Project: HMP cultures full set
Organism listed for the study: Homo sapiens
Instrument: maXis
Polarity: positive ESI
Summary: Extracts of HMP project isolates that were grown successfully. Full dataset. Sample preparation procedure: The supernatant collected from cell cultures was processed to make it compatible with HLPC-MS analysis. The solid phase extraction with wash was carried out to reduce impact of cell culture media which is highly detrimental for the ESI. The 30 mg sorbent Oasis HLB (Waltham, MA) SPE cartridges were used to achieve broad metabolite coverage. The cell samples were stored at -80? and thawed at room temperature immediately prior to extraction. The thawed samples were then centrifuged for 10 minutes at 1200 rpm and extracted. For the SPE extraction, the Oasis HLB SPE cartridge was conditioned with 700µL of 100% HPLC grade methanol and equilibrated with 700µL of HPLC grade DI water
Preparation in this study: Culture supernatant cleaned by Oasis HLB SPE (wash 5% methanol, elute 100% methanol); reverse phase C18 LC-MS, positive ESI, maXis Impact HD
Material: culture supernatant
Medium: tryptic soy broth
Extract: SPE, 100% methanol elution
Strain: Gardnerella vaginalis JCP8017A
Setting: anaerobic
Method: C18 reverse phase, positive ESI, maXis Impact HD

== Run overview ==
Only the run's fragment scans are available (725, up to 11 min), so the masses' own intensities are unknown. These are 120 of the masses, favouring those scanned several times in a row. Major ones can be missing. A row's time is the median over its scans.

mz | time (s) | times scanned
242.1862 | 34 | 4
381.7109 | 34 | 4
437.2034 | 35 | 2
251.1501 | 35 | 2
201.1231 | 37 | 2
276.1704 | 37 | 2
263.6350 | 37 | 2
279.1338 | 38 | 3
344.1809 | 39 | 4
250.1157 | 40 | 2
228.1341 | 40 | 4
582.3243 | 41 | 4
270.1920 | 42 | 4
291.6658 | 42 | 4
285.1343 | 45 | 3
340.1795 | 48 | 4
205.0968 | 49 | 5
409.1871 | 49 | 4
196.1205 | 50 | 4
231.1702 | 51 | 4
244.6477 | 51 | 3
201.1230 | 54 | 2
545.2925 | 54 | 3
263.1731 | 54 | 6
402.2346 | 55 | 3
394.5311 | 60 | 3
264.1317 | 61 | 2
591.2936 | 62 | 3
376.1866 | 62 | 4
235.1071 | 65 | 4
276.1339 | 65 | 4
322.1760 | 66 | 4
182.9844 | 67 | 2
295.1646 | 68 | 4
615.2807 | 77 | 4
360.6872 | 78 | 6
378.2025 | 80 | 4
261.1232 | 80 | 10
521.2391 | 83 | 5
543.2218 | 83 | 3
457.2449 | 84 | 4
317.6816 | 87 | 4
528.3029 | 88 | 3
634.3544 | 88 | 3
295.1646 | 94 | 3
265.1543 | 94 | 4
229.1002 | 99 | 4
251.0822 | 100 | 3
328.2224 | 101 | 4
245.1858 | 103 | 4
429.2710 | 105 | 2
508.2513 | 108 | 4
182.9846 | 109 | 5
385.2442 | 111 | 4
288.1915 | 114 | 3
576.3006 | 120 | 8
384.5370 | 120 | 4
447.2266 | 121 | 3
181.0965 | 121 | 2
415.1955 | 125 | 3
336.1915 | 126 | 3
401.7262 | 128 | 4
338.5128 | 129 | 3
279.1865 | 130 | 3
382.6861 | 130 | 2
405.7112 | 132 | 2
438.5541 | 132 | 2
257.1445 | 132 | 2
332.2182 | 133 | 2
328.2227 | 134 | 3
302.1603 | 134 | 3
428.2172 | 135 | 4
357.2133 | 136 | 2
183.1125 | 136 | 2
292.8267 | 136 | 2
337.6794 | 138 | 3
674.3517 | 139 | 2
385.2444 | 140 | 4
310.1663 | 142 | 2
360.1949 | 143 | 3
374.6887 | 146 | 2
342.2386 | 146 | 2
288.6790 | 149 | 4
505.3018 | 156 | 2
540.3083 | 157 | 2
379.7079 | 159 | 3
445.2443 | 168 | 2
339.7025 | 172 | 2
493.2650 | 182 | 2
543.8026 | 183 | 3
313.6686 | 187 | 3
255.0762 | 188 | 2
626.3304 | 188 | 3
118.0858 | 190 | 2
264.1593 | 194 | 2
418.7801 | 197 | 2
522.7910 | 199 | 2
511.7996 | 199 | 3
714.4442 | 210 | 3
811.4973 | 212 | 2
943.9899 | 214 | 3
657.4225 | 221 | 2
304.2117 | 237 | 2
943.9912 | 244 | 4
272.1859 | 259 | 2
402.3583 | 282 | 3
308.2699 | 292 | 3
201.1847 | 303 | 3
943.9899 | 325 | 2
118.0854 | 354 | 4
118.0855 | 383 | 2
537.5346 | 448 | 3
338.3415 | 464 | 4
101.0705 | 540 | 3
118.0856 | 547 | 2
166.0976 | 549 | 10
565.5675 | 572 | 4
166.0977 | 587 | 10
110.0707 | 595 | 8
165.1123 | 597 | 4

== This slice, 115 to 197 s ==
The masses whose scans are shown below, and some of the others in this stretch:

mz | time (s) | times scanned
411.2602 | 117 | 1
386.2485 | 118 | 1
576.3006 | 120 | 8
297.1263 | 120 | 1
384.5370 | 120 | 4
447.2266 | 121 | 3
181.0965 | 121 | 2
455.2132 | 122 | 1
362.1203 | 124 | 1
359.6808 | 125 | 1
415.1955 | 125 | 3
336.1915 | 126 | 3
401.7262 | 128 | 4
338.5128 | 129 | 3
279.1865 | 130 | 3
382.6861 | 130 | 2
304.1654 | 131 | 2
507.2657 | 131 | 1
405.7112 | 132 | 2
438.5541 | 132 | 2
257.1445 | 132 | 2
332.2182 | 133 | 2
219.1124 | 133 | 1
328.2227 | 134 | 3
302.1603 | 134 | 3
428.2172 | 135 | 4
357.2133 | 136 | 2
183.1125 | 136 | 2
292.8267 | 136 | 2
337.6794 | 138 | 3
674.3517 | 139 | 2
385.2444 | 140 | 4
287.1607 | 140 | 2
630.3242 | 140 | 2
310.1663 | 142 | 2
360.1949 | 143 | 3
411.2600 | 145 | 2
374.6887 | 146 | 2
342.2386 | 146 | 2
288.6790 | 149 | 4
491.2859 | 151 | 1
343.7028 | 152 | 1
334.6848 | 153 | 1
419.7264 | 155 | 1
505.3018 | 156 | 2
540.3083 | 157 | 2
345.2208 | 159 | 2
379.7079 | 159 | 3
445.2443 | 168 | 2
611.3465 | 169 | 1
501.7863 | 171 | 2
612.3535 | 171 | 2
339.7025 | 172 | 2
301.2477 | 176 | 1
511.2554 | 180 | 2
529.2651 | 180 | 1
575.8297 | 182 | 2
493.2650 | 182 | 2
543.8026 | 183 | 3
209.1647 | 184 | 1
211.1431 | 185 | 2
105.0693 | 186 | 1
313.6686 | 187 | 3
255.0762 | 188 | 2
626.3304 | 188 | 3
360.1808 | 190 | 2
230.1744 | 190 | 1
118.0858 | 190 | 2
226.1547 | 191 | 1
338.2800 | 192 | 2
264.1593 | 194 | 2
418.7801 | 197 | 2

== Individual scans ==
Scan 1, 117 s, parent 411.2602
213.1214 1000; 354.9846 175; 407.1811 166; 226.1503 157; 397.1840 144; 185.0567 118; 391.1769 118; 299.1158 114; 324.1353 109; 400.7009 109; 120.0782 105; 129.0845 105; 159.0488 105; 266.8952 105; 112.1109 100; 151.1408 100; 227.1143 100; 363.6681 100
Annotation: Ion formula probably C20H35N4O5+. Much of the strong signal is not assigned to this ion.

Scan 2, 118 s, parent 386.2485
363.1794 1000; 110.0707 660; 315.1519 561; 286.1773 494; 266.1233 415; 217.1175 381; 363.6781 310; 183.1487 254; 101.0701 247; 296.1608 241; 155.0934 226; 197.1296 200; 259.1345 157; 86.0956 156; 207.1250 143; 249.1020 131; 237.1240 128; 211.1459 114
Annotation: Low-mass fragments fit 101.0701 C4H9N2O+, 86.0956 C5H12N+. Often a marker: 86.0956 (leucine or isoleucine immonium); isomers are possible.

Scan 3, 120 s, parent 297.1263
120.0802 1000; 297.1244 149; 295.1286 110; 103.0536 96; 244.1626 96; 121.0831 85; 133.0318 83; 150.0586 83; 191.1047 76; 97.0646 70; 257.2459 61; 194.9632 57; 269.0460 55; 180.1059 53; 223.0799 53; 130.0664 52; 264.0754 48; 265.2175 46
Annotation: Likely formula C14H20N2O3S ([M+H]+, ion C14H21N2O3S+). Class: Carboxylic acids and derivatives.
Peak formulas, by exact mass: 97.0646: C6H9O+; 103.0536: C8H7+; 120.0802: C8H10N+; 133.0318: C5H9O2S+; 150.0586: C5H12NO2S+; 191.1047: C12H15O2+; 297.1244: C14H21N2O3S+ (precursor)

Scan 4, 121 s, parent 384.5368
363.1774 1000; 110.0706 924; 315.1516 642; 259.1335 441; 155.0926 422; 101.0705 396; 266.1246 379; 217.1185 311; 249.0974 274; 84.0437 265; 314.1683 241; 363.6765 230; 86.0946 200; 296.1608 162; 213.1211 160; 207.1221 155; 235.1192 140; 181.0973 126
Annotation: Low-mass fragments fit 101.0705 C4H9N2O+, 84.0437 C4H6NO+. Often a marker: 84.0437 (glutamate or glutamine fragment); isomers are possible.

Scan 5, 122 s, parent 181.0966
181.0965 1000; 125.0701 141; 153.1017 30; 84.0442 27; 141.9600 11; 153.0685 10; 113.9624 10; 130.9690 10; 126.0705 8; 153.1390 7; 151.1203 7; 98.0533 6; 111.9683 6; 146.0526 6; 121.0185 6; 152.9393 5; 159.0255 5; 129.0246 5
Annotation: Ion formula probably C9H13N2O2+. A better scan would help confirm this.
Peak formulas, by exact mass: 84.0442: C4H6NO+; 125.0701: C6H9N2O+; 153.1017: C8H13N2O+; 181.0965: C9H13N2O2+ (precursor)

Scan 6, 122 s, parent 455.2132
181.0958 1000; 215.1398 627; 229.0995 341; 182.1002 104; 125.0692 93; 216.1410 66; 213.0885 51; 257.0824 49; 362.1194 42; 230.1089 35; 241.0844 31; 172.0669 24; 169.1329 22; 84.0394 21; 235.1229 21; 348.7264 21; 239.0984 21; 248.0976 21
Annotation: Likely formula C20H30N4O8 ([M+H]+, ion C20H31N4O8+).
Candidates for C20H30N4O8 [M+H]+, with the chance of each: CC(C)C(NC(=O)C1CCCN1C(=O)C(CCC(=O)O)NC(=O)C1CCC(=O)N1)C(=O)O (in silico): 21%; something else: 79%
Peak formulas, by exact mass: 125.0692: C6H9N2O+; 181.0958: C9H13N2O2+; 215.1398: C13H17N3+•; 229.0995: C18H13+; 362.1194: C18H20NO7+

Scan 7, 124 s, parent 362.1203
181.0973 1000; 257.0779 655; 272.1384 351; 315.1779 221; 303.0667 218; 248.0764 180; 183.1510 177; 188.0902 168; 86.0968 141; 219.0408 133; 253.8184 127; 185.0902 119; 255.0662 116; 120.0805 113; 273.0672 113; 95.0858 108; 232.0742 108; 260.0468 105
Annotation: Low-mass fragments fit 120.0805 C8H10N+, 95.0858 C7H11+, 86.0968 C5H12N+.

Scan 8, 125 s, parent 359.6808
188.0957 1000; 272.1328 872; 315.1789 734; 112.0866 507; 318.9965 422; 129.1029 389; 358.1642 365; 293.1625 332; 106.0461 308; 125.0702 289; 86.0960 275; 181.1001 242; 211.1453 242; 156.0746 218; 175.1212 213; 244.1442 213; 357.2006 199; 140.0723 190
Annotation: Low-mass fragments fit 129.1029 C6H13N2O+, 86.0960 C5H12N+. Often a marker: 86.0960 (leucine or isoleucine immonium); isomers are possible.

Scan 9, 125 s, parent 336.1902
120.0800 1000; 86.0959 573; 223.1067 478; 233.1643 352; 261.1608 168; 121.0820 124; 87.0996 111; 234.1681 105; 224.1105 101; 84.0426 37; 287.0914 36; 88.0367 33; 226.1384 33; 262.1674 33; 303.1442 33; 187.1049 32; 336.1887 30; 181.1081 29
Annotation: [M+H]+ of C17H25N3O4; a weak lead is Leu-Phe-Gly, CC(C)CC(N)C(=O)NC(Cc1ccccc1)C(=O)NCC(=O)O or something close to it. Class: Polypeptides.
Candidates for C17H25N3O4 [M+H]+, with the chance of each: Leu-Phe-Gly, CC(C)CC(N)C(=O)NC(Cc1ccccc1)C(=O)NCC(=O)O: 38%; Ile-Phe-Gly, CCC(C)C(N)C(=O)NC(Cc1ccccc1)C(=O)NCC(=O)O: 7%; something else: 55%
Peak formulas, by exact mass: 86.0959: C5H12N+; 120.0800: C8H10N+; 223.1067: C11H15N2O3+; 233.1643: C14H21N2O+; 336.1887: C17H26N3O4+ (precursor)

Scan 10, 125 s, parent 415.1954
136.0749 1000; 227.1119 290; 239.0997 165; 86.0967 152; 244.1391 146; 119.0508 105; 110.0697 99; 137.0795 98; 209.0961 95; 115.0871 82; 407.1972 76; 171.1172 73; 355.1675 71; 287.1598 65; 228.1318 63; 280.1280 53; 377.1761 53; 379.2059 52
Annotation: Ion formula probably C21H27N4O5+. A better scan would help confirm this.
Peak formulas, by exact mass: 86.0967: C5H12N+; 110.0697: C5H8N3+; 115.0871: C5H11N2O+; 136.0749: C8H10NO+; 171.1172: C13H15+; 209.0961: C15H13O+; 227.1119: C9H15N4O3+; 228.1318: C10H18N3O3+; 239.0997: C11H15N2O4+; 280.1280: C13H18N3O4+; 287.1598: C13H23N2O5+

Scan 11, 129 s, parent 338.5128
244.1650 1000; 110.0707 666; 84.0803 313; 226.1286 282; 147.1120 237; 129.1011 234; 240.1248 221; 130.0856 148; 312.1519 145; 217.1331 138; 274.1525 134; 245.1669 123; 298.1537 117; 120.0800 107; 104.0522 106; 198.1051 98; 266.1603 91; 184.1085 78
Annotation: Low-mass fragments fit 120.0800 C8H10N+, 84.0803 C5H10N+. Often a marker: 84.0803 (lysine or pipecolate immonium); isomers are possible.

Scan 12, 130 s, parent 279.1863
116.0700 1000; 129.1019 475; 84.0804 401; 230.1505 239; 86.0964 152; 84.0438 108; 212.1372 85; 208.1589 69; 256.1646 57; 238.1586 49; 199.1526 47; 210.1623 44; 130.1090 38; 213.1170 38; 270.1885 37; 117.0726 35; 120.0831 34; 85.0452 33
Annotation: Ion formula probably C19H23N2+. A better scan would help confirm this. Much of the strong signal is not assigned to this ion.

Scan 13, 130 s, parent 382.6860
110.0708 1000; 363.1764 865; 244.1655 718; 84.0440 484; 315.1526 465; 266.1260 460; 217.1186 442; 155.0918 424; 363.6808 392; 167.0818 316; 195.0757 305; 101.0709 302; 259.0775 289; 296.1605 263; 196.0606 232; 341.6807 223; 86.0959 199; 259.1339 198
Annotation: Low-mass fragments fit 101.0709 C4H9N2O+, 86.0959 C5H12N+, 84.0440 C4H6NO+. Often a marker: 86.0959 (leucine or isoleucine immonium), 84.0440 (glutamate or glutamine fragment); isomers are possible.

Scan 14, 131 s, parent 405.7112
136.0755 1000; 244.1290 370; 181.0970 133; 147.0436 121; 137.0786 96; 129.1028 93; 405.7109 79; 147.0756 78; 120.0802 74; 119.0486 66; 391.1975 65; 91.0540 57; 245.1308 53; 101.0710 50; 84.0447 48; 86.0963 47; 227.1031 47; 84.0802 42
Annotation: Low-mass fragments fit 129.1028 C6H13N2O+, 120.0802 C8H10N+, 91.0540 C7H7+.

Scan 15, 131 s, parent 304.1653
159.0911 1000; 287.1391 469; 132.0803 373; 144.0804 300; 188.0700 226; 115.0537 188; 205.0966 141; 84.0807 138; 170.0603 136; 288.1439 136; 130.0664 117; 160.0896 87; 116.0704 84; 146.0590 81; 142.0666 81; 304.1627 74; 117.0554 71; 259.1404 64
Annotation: [M+H]+ of C16H21N3O3; a weak lead is tryptophylvaline, CC(C)C(NC(=O)C(N)Cc1c[nH]c2ccccc12)C(=O)O or something close to it. Class: Carboxylic acids and derivatives.
Peak formulas, by exact mass: 84.0807: C5H10N+; 115.0537: C9H7+; 116.0704: C5H10NO2+; 132.0803: C9H10N+; 144.0804: C10H10N+; 146.0590: C9H8NO+; 159.0911: C10H11N2+; 170.0603: C11H8NO+; 188.0700: C11H10NO2+; 205.0966: C11H13N2O2+; 287.1391: C16H19N2O3+; 304.1627: C16H22N3O3+ (precursor)

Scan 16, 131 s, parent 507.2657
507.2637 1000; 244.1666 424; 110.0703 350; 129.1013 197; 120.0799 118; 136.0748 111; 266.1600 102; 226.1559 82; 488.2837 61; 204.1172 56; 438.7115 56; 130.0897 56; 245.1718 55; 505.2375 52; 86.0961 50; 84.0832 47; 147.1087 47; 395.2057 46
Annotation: Low-mass fragments fit 120.0799 C8H10N+, 86.0961 C5H12N+. Often a marker: 120.0799 (phenylalanine immonium); isomers are possible.

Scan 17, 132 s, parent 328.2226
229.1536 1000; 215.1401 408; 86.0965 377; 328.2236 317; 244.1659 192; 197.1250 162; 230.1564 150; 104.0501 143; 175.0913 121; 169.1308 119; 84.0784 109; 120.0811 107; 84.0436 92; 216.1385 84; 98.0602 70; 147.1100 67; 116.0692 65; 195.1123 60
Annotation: Likely formula C16H29N3O4 ([M+H]+, ion C16H30N3O4+).
Candidates for C16H29N3O4 [M+H]+, with the chance of each: CCC(C)C(NC(=O)C1CCCN1C(=O)C(N)C(C)C)C(=O)O: 24%; Diprotin B, CC(C)CC(NC(=O)C1CCCN1C(=O)C(N)C(C)C)C(=O)O: 17%; Ile-Pro-Val, CCC(C)C(N)C(=O)N1CCCC1C(=O)NC(C(=O)O)C(C)C: 7%; something else: 52%
Peak formulas, by exact mass: 84.0436: C4H6NO+; 86.0965: C5H12N+; 98.0602: C5H8NO+; 104.0501: C7H6N+; 116.0692: C5H10NO2+; 120.0811: C8H10N+; 195.1123: C10H15N2O2+; 215.1401: C13H17N3+•; 216.1385: C14H18NO+; 229.1536: C11H21N2O3+; 328.2236: C16H30N3O4+ (precursor)

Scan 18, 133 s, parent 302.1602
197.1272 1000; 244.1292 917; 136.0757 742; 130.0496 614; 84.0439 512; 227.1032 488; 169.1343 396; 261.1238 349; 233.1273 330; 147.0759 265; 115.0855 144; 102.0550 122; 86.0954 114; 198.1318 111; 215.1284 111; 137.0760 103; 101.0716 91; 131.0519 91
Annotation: Low-mass fragments fit 136.0757 C8H10NO+, 130.0496 C5H8NO3+, 115.0855 C5H11N2O+, 102.0550 C4H8NO2+, 101.0716 C4H9N2O+, 86.0954 C5H12N+, 84.0439 C4H6NO+. Often a marker: 136.0757 (tyrosine immonium), 84.0439 (glutamate or glutamine fragment); isomers are possible.

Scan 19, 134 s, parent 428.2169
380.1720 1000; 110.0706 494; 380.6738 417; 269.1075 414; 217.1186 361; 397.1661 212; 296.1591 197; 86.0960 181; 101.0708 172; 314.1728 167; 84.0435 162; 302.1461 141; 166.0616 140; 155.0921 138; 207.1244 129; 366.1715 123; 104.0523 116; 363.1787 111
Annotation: Low-mass fragments fit 101.0708 C4H9N2O+, 86.0960 C5H12N+. Often a marker: 86.0960 (leucine or isoleucine immonium); isomers are possible.

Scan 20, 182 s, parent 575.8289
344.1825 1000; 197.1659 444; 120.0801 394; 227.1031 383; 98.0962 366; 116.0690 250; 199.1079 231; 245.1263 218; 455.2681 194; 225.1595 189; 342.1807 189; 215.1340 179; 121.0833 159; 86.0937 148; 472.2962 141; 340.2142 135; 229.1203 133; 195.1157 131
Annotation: Low-mass fragments fit 120.0801 C8H10N+, 116.0690 C5H10NO2+, 98.0962 C6H12N+. Often a marker: 120.0801 (phenylalanine immonium); isomers are possible.

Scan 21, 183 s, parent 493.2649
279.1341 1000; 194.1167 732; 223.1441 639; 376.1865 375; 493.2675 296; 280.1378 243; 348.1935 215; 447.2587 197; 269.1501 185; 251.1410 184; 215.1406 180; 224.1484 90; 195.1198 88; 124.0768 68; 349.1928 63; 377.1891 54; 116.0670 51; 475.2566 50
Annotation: Likely formula C24H36N4O7 ([M+H]+, ion C24H37N4O7+).
Peak formulas, by exact mass: 194.1167: C11H16NO2+; 223.1441: C12H19N2O2+; 251.1410: C18H19O+; 269.1501: C13H21N2O4+; 279.1341: C14H19N2O4+; 348.1935: C23H26NO2+; 349.1928: C15H29N2O7+; 376.1865: C19H26N3O5+; 447.2587: C23H35N4O5+; 475.2566: C24H35N4O6+; 493.2675: C24H37N4O7+ (precursor)

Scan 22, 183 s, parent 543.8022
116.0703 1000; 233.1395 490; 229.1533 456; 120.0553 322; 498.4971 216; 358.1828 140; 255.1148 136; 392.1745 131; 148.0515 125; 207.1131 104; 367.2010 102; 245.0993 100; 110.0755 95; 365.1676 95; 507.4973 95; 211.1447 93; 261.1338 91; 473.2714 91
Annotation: Low-mass fragments fit 116.0703 C5H10NO2+.

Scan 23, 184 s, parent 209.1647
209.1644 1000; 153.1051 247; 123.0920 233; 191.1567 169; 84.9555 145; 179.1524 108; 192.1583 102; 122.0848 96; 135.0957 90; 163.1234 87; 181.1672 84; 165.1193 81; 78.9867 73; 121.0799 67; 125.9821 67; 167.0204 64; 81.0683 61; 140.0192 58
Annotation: Likely formula C12H20N2O ([M+H]+, ion C12H21N2O+).

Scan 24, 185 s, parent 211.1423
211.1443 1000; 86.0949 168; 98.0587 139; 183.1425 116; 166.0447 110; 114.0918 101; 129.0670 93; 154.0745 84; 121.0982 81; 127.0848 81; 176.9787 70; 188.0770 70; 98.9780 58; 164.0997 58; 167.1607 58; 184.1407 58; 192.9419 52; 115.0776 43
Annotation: Ion formula C11H19N2O2+; adduct and structure open. A better scan would help confirm this.

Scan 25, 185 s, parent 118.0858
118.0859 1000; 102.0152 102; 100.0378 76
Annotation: Ion formula probably C5H12NO2+. A better scan would help confirm this.

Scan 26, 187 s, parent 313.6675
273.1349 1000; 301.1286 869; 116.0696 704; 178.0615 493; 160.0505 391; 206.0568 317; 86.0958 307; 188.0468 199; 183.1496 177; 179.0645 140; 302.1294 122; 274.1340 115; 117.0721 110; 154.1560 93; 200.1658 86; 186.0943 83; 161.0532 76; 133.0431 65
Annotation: Low-mass fragments fit 86.0958 C5H12N+. Often a marker: 86.0958 (leucine or isoleucine immonium); isomers are possible.

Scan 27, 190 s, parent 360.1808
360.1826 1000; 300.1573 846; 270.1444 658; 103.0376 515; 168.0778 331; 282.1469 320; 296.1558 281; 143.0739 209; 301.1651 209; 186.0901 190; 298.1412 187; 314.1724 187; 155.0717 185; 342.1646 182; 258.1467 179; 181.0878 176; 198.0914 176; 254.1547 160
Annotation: Neutral losses: CH2O2 to 314.1724, C2H4O2 to 300.1573. Low-mass fragments fit 103.0376 C4H7O3+.

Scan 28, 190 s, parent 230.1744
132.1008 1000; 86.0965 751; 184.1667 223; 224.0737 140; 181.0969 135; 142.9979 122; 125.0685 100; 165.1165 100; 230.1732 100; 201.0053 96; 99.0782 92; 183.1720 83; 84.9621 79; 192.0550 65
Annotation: Likely formula C12H23NO3 ([M+H]+, ion C12H24NO3+). Class: Carboxylic acids and derivatives. A better scan would help confirm this.
Peak formulas, by exact mass: 86.0965: C5H12N+; 132.1008: C6H14NO2+; 230.1732: C12H24NO3+ (precursor)

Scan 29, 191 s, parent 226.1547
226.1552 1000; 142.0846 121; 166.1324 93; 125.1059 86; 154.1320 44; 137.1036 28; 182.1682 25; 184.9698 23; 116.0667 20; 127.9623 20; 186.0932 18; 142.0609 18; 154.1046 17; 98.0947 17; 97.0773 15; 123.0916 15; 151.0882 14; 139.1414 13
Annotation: Likely formula C11H19N3O2 ([M+H]+, ion C11H20N3O2+).
Peak formulas, by exact mass: 123.0916: C7H11N2+; 125.1059: C7H13N2+; 142.0609: C5H8N3O2+; 142.0846: C7H12NO2+; 154.1320: C8H16N3+; 166.1324: C9H16N3+; 226.1552: C11H20N3O2+ (precursor)

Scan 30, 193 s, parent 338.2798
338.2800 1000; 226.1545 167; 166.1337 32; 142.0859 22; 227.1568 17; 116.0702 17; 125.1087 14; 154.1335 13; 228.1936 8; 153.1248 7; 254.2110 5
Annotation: Ion formula probably C19H36N3O2+.
Peak formulas, by exact mass: 116.0702: C5H10NO2+; 142.0859: C7H12NO2+; 154.1335: C8H16N3+; 166.1337: C9H16N3+; 226.1545: C11H20N3O2+; 228.1936: C13H26NO2+; 338.2800: C19H36N3O2+ (precursor)

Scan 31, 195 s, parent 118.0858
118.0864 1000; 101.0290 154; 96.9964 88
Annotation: Ion formula probably C5H12NO2+. A better scan would help confirm this.

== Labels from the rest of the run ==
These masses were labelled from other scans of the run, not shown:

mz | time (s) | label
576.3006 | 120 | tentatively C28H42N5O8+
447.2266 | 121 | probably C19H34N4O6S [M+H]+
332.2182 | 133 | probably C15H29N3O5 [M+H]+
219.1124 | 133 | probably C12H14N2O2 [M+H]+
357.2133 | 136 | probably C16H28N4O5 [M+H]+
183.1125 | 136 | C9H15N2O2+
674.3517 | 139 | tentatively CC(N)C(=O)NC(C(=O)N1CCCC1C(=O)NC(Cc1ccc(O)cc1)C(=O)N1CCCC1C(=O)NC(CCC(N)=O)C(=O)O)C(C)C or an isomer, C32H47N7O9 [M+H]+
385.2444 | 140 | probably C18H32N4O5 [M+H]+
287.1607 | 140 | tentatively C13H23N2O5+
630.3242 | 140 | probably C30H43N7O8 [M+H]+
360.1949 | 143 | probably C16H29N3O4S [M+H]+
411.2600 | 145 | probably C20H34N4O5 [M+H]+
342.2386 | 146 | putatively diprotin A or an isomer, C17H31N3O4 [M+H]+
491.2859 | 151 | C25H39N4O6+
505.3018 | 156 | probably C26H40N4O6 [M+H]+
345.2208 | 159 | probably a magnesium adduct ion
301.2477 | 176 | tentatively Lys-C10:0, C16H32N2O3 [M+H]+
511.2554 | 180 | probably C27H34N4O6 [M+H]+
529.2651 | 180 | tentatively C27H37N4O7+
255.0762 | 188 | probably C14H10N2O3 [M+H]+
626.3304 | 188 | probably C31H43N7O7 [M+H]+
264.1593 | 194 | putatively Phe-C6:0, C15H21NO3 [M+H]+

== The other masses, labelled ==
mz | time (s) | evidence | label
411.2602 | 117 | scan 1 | tentatively C20H35N4O5+ (the spectrum may be mixed)
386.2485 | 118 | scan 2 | unassigned
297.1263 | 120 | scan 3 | probably C14H20N2O3S [M+H]+
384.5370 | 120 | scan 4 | unassigned
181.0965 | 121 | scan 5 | tentatively C9H13N2O2+
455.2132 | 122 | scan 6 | probably C20H30N4O8 [M+H]+
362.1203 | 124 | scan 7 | unassigned
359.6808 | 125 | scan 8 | unassigned
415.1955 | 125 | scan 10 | tentatively C21H27N4O5+
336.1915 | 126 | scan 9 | tentatively Leu-Phe-Gly or an isomer, C17H25N3O4 [M+H]+
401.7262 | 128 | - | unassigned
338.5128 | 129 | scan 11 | unassigned
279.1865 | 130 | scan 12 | tentatively C19H23N2+ (the spectrum may be mixed)
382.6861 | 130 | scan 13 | unassigned
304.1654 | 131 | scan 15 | tentatively tryptophylvaline or an isomer, C16H21N3O3 [M+H]+
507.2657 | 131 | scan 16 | unassigned
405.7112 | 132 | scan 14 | unassigned
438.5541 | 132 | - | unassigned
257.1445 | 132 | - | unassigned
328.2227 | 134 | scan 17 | probably C16H29N3O4 [M+H]+
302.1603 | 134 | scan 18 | unassigned
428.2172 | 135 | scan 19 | unassigned
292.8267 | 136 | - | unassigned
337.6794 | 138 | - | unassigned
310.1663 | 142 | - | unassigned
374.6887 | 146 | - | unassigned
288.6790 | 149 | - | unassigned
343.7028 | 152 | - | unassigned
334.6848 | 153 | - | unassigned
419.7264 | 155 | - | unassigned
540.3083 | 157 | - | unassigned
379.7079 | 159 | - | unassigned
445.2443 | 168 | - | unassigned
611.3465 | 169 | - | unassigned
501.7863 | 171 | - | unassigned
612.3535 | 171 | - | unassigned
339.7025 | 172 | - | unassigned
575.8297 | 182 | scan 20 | unassigned
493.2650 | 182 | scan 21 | probably C24H36N4O7 [M+H]+
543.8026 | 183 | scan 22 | unassigned
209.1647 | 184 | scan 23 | probably C12H20N2O [M+H]+
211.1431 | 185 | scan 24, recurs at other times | probably C11H19N2O2+ (perhaps background, or a peak's tail)
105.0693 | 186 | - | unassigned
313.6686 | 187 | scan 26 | unassigned
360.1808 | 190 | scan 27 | unassigned
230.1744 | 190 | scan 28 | probably C12H23NO3 [M+H]+
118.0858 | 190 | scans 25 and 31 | tentatively C5H12NO2+
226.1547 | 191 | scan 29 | probably C11H19N3O2 [M+H]+
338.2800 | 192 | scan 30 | tentatively C19H36N3O2+
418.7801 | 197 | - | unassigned